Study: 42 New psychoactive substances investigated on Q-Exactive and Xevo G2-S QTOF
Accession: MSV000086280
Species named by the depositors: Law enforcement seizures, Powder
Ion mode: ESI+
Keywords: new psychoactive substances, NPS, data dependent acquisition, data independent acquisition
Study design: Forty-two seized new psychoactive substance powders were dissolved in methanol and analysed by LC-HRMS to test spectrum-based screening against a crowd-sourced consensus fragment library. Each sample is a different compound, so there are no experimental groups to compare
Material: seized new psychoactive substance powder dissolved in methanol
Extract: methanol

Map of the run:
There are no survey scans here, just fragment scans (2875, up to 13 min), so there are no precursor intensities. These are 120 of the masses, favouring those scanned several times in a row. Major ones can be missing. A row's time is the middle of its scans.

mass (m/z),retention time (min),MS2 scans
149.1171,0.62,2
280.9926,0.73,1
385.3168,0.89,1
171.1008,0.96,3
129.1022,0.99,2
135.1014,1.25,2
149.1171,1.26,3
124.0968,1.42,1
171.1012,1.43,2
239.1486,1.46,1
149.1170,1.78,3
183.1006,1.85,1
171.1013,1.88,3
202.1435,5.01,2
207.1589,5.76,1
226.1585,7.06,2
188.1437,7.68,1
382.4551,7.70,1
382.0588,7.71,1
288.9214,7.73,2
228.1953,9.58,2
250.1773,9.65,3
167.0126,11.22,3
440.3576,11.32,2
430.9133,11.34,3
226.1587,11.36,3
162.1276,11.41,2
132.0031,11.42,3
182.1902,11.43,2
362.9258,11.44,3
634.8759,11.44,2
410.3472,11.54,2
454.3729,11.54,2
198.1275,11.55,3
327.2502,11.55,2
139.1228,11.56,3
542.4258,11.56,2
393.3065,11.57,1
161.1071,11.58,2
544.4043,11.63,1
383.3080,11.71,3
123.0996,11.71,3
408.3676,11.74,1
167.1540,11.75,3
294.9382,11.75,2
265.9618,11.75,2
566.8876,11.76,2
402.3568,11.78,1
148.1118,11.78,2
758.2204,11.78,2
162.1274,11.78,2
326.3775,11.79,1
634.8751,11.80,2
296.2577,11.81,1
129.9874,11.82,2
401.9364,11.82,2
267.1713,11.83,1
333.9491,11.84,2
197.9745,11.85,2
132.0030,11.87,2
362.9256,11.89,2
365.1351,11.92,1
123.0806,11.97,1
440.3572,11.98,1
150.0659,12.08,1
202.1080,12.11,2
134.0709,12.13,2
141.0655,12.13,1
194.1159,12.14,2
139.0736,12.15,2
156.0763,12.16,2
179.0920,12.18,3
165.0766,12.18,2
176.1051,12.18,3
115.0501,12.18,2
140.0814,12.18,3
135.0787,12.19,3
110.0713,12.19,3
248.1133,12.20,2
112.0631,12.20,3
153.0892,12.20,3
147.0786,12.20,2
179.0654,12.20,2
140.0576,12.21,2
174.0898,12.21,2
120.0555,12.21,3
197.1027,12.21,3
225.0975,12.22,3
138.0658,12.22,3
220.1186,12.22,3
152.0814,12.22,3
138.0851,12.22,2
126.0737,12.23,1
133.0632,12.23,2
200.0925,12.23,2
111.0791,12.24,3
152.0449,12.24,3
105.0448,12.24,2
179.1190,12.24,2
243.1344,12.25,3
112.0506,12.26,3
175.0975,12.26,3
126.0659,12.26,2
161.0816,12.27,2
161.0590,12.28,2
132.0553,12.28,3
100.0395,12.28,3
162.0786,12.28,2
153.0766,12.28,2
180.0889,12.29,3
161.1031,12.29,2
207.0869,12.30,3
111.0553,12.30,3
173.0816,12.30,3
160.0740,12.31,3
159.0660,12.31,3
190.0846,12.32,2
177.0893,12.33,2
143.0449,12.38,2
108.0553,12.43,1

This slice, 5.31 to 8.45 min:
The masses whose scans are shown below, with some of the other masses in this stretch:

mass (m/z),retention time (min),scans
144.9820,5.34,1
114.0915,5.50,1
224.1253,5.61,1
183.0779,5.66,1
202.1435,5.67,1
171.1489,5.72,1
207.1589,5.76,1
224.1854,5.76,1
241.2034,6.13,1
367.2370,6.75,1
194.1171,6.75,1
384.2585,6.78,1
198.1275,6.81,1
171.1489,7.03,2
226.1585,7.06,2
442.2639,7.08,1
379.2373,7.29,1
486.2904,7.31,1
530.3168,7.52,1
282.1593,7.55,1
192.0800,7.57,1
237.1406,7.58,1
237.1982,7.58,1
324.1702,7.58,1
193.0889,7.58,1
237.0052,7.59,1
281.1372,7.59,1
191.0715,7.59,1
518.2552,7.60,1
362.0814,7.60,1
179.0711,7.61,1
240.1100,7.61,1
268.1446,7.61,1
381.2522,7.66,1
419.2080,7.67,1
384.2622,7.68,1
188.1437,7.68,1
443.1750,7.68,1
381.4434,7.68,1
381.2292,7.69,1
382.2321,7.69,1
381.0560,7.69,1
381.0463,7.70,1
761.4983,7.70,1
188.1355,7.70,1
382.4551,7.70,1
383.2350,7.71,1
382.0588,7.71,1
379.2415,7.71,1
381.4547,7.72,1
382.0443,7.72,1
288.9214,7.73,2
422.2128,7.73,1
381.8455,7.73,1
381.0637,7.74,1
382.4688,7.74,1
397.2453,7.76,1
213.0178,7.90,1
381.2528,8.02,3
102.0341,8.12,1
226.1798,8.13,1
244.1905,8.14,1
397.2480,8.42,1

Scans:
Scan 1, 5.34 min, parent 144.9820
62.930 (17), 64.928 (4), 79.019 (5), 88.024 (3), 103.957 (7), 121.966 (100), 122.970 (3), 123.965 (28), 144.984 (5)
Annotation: Reads as inorganic or metal-containing ion. Estimated probability 0.80.

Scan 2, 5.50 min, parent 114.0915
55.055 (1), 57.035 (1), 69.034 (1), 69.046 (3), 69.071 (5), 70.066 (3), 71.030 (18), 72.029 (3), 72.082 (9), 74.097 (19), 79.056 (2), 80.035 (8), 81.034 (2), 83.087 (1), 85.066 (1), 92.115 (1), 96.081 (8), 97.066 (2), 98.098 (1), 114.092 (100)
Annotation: Likely formula C6H11NO ([M+H]+, ion C6H12NO+). Estimated probability 0.98.
Structure candidates for C6H11NO [M+H]+, most likely first: 0.39 Caprolactam, OC1=NCCCCC1; 0.03 azepan-4-one, O=C1CCCNCC1; 0.03 2-Acetylpyrrolidine, CC(=O)C1CCCN1; 0.55 something else
Peak assignments: 55.055 C4H7+ (loss of C2H5NO); 57.035 C3H5O+ (loss of C3H7N); 69.034 C4H5O+ (loss of C2H7N); 69.071 C5H9+ (loss of CH3NO); 70.066 C4H8N+ (loss of C2H4O); 72.082 C4H10N+ (loss of C2H2O); 79.056 C6H7+ (loss of H2O + NH3); 85.066 C5H9O+ (loss of CH3N); 96.081 C6H10N+ (loss of H2O); 97.066 C6H9O+ (loss of NH3); 114.092 C6H12NO+ (precursor)

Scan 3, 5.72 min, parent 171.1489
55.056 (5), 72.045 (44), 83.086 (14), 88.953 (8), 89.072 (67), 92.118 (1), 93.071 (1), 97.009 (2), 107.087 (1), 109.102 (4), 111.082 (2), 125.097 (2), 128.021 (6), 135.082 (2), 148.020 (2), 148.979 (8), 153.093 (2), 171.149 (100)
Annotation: Likely formula C9H18N2O ([M+H]+, ion C9H19N2O+). Estimated probability 0.91.
Structure candidates for C9H18N2O [M+H]+, most likely first: 0.49 3-Cyclohexyl-1,1-dimethylurea, CN(C)C(=O)NC1CCCCC1; 0.51 something else
Peak assignments: 55.056 C4H7+; 72.045 C3H6NO+ (loss of C6H13N); 83.086 C6H11+ (loss of C3H8N2O); 89.072 C3H9N2O+ (loss of C6H10); 109.102 C8H13+ (loss of CH6N2O); 171.149 C9H19N2O+ (precursor)

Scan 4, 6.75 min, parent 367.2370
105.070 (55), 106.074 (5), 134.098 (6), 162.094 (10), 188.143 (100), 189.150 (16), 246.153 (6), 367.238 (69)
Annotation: Likely formula C23H30N2O2 ([M+H]+, ion C23H31N2O2+). Estimated probability 0.74.
Peak assignments: 105.070 C8H9+; 134.098 C9H12N+; 162.094 C10H12NO+; 188.143 C13H18N+; 367.238 C23H31N2O2+ (precursor)

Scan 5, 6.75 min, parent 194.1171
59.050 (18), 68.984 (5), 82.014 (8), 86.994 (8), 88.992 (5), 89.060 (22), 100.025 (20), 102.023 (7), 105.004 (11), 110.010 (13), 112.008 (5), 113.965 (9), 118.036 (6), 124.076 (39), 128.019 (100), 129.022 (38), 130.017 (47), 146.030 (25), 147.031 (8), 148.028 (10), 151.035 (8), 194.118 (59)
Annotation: Likely formula C11H15NO2 ([M+H]+, ion C11H16NO2+). Much of the strong signal is not assigned to this ion.

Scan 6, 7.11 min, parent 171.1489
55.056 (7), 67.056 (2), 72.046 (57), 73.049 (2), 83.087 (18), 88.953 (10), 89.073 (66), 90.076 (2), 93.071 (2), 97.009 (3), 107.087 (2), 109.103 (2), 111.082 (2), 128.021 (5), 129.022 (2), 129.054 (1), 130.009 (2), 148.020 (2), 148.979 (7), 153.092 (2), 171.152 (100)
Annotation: Candidate ion formulas, none certain: C9H19N2O+ 0.62. Top candidate: [M+H]+ of C9H18N2O. Under C9H19N2O+: peaks explained: 89.073 C3H9N2O+, 83.087 C6H11+, 72.046 C3H6NO+, 55.056 C4H7+.

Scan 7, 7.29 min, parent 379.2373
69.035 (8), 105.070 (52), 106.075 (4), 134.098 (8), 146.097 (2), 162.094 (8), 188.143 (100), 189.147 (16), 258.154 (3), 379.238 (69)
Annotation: Best ion formula, uncertain: C24H31N2O2+. Estimated probability 0.62.
Peak assignments: 69.035 C4H5O+; 105.070 C8H9+; 134.098 C9H12N+; 188.143 C13H18N+; 379.238 C24H31N2O2+ (precursor)

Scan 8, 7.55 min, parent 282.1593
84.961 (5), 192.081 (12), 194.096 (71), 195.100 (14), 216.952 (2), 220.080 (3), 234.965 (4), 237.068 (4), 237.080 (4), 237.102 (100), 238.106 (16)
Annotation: Likely formula C17H19N3O ([M+H]+, ion C17H20N3O+). Estimated probability 0.99. Likely class: Benzazepines.
Structure candidates for C17H19N3O [M+H]+, most likely first: 0.14 CN(C)C1Cc2ccccc2N(C(N)=O)c2ccccc21 (in silico); 0.86 something else
Peak assignments: 192.081 C14H10N+ (loss of C3H10N2O); 194.096 C14H12N+ (loss of C3H8N2O); 237.102 C15H13N2O+ (loss of C2H7N)

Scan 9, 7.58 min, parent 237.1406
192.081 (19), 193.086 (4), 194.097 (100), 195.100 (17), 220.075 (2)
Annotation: Candidate ion formulas, none certain: C16H17N2+ 0.27.

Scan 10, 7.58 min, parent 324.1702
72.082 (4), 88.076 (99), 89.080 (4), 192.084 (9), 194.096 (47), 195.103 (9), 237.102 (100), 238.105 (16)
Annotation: Likely formula C19H21N3O2 ([M+H]+, ion C19H22N3O2+). Estimated probability 0.82.
Peak assignments: 72.082 C4H10N+; 88.076 C4H10NO+; 194.096 C14H12N+; 237.102 C15H13N2O+ (loss of C4H9NO)

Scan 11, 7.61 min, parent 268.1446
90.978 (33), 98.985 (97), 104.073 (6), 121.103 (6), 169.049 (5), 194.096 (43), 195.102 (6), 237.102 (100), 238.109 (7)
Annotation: Mass differences fit CH5N to 237.102. By mass alone: 121.103 C9H13+.

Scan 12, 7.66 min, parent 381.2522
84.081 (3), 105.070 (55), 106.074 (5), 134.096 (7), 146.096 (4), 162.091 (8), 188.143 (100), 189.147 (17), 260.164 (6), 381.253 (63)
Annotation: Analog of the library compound (CCCC(=O)N(c1ccc(O)cc1)C1CCN(CCc2ccccc2)CC1); mass difference +14.0157, +CH2. (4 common, 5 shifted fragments) So [M+H]+ of C24H32N2O2. Reads as one more CH2 (methylated form or homolog). The scaffold is a hypothesis.
Peak assignments: 84.081 C5H10N+; 105.070 C8H9+; 134.096 C9H12N+; 146.096 C10H12N+; 162.091 C10H12NO+; 188.143 C13H18N+; 260.164 C16H22NO2+; 381.253 C24H33N2O2+ (precursor)

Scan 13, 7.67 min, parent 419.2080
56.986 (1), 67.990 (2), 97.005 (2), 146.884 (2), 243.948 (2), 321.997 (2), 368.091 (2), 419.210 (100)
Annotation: Composition C24H32KN2O2+; not identified further. This ion alone may not settle the call.

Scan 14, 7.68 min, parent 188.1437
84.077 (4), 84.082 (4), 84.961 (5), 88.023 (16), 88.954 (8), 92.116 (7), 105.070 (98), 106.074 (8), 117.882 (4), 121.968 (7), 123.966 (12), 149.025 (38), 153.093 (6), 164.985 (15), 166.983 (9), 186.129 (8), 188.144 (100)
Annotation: Best ion formula, uncertain: C13H18N+. Estimated probability 0.68.
Peak assignments: 84.082 C5H10N+; 105.070 C8H9+ (loss of C5H9N); 188.144 C13H18N+ (precursor)

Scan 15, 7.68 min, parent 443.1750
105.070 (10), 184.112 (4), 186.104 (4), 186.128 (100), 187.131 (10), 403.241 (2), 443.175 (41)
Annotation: By mass alone: 105.070 C8H9+. Candidate ion formulas, none certain: C22H27N4O4S+ 0.28.

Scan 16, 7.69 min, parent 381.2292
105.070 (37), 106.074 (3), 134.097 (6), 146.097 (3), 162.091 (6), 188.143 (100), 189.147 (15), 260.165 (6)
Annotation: By mass alone: 105.070 C8H9+. Candidate ion formulas, none certain: C22H29N4O2+ 0.48.

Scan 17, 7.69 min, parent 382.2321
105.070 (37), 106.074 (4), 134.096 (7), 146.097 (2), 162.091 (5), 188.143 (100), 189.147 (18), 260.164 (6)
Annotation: By mass alone: 105.070 C8H9+. Candidate ion formulas, none certain: C19H32N3O5+ 0.12.

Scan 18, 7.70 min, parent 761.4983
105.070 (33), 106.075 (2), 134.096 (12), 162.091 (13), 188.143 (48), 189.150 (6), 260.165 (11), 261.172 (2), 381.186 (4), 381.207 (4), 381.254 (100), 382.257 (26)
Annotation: Likely formula C24H32N2O2 ([2M+H]+, ion C48H65N4O4+). This ion alone may not settle the call. Estimated probability 0.83.
Peak assignments: 105.070 C8H9+; 134.096 C9H12N+; 162.091 C10H12NO+; 188.143 C13H18N+; 260.165 C16H22NO2+

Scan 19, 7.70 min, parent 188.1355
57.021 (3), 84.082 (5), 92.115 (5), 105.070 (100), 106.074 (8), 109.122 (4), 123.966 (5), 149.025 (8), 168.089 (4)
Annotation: Not annotated.

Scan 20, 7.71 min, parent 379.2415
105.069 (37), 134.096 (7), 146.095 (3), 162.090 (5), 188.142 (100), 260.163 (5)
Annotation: Candidate ion formulas, none certain: C17H35N2O7+ 0.11.

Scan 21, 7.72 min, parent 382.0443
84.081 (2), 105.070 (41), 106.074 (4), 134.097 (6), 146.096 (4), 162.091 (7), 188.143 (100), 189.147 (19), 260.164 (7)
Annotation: By mass alone: 105.070 C8H9+. Candidate ion formulas, none certain: C17H18BrFNO3+ 0.31.

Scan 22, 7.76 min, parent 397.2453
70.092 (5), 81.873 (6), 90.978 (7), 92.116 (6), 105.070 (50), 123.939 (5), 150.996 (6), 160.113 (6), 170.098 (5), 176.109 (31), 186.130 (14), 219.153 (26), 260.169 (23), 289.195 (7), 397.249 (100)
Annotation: Best ion formula, uncertain: C24H33N2O3+.

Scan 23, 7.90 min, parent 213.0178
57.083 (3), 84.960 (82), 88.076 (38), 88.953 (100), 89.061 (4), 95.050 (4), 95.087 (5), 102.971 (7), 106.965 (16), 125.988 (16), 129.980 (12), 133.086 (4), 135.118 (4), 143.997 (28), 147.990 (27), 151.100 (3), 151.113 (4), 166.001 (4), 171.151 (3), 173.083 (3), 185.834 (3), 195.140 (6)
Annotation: No annotation.

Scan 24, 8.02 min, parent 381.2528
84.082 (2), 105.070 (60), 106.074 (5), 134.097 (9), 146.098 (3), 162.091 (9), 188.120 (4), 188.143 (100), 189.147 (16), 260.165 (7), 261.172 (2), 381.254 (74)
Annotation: Likely formula C24H32N2O2 ([M+H]+, ion C24H33N2O2+). Estimated probability 0.97.
Structure candidates for C24H32N2O2 [M+H]+, most likely first: 0.12 COc1ccc(N(C(=O)C(C)C)C2CCN(CCc3ccccc3)CC2)cc1 (in silico); 0.09 CCCC(=O)N(c1ccc(OC)cc1)C1CCN(CCc2ccccc2)CC1; 0.03 CCCCC(=O)N(c1ccc(O)cc1)C1CCN(CCc2ccccc2)CC1 (in silico); 0.76 something else
Peak assignments: 105.070 C8H9+; 134.097 C9H12N+; 162.091 C10H12NO+; 188.143 C13H18N+; 260.165 C16H22NO2+; 381.254 C24H33N2O2+ (precursor)

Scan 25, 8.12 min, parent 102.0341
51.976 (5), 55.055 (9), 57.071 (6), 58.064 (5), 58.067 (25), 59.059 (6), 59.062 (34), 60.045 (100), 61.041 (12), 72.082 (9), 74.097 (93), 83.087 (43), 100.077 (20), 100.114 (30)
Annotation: Unassigned.

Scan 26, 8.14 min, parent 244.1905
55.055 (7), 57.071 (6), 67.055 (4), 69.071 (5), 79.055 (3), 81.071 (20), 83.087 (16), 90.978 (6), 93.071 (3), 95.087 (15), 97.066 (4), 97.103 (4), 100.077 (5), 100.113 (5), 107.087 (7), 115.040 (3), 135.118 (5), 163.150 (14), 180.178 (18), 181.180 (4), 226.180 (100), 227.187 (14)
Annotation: Likely formula C13H25NO3 ([M+H]+, ion C13H26NO3+). Estimated probability 0.94.
Structure candidates for C13H25NO3 [M+H]+, most likely first: 0.21 13-amino-13-oxotridecanoic acid, NC(=O)CCCCCCCCCCCC(=O)O (in silico); 0.79 something else
Peak assignments: 55.055 C4H7+; 57.071 C4H9+; 69.071 C5H9+; 81.071 C6H9+; 83.087 C6H11+; 95.087 C7H11+; 97.066 C6H9O+; 97.103 C7H13+; 100.077 C5H10NO+; 100.113 C6H14N+; 107.087 C8H11+; 135.118 C10H15+; 163.150 C12H19+; 226.180 C13H24NO2+ (loss of H2O)

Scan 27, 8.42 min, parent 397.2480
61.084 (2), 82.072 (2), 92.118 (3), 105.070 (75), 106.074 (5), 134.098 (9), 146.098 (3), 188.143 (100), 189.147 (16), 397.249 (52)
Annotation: Likely formula C24H32N2O3 ([M+H]+, ion C24H33N2O3+). Estimated probability 0.98. Likely class: Piperidines.
Structure candidates for C24H32N2O3 [M+H]+, most likely first: 0.06 O=C(C(O)CCCO)N(c1ccccc1)C1CCN(CCc2ccccc2)CC1; 0.04 COCCC(=O)N(c1ccc(OC)cc1)C1CCN(CCc2ccccc2)CC1 (in silico); 0.03 COc1ccc(N(C(=O)CCCO)C2CCN(CCc3ccccc3)CC2)cc1 (in silico); 0.87 something else
Peak assignments: 105.070 C8H9+; 134.098 C9H12N+; 188.143 C13H18N+; 397.249 C24H33N2O3+ (precursor)

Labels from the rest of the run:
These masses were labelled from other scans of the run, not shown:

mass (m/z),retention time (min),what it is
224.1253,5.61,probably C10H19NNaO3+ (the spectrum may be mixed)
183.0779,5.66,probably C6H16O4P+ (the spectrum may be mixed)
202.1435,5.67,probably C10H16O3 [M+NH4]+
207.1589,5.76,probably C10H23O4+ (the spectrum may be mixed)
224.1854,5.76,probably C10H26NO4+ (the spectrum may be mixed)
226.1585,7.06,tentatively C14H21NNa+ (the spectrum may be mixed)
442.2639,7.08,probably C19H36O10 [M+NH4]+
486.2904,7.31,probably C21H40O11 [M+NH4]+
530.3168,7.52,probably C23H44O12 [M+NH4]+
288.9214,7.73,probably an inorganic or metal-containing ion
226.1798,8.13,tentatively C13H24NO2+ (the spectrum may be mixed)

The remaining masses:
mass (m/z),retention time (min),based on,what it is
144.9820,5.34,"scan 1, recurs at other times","probably an inorganic or metal-containing ion (perhaps background, or a peak's tail)"
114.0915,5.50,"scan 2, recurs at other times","probably C6H11NO [M+H]+ (perhaps background, or a peak's tail)"
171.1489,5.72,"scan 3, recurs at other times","probably C9H18N2O [M+H]+ (perhaps background, or a peak's tail)"
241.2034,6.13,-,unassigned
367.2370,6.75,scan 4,probably C23H30N2O2 [M+H]+
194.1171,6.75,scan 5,probably C11H15NO2 [M+H]+ (the spectrum may be mixed)
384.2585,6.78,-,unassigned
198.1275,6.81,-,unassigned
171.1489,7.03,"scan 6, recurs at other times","unassigned (perhaps background, or a peak's tail)"
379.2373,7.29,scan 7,tentatively C24H31N2O2+
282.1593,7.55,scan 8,probably C17H19N3O [M+H]+
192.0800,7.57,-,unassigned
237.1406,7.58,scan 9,unassigned
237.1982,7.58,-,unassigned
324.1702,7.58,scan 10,probably C19H21N3O2 [M+H]+
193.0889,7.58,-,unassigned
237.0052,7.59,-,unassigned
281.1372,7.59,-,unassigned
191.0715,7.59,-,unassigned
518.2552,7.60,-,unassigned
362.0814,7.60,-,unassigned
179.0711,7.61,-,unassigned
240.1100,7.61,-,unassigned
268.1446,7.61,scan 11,unassigned
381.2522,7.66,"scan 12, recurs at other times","probably C24H32N2O2 [M+H]+ (perhaps background, or a peak's tail)"
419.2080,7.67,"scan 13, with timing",probably [M+K]+ of the molecule that gives 761.4983 (C24H32N2O2)
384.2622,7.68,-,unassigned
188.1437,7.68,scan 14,tentatively C13H18N+
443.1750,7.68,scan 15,unassigned
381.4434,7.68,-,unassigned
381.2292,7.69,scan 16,unassigned
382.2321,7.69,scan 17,unassigned
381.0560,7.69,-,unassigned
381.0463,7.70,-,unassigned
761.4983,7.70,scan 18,probably C24H32N2O2 [2M+H]+
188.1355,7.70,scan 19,unassigned
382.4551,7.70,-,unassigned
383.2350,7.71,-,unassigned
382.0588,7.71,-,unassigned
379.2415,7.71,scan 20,unassigned
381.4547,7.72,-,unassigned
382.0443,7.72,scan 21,unassigned
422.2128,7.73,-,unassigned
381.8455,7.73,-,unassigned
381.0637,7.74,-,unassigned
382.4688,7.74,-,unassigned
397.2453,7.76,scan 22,tentatively C24H33N2O3+
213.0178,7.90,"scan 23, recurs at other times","unassigned (perhaps background, or a peak's tail)"
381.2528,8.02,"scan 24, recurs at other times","probably C24H32N2O2 [M+H]+ (perhaps background, or a peak's tail)"
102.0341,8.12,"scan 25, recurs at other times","unassigned (perhaps background, or a peak's tail)"
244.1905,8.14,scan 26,probably C13H25NO3 [M+H]+
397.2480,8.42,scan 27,probably C24H32N2O3 [M+H]+

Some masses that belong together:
- At 7.70 min, 2 masses probably come from one molecule, C24H32N2O2: 761.4983 [2M+H]+ and 419.2080 [M+K]+.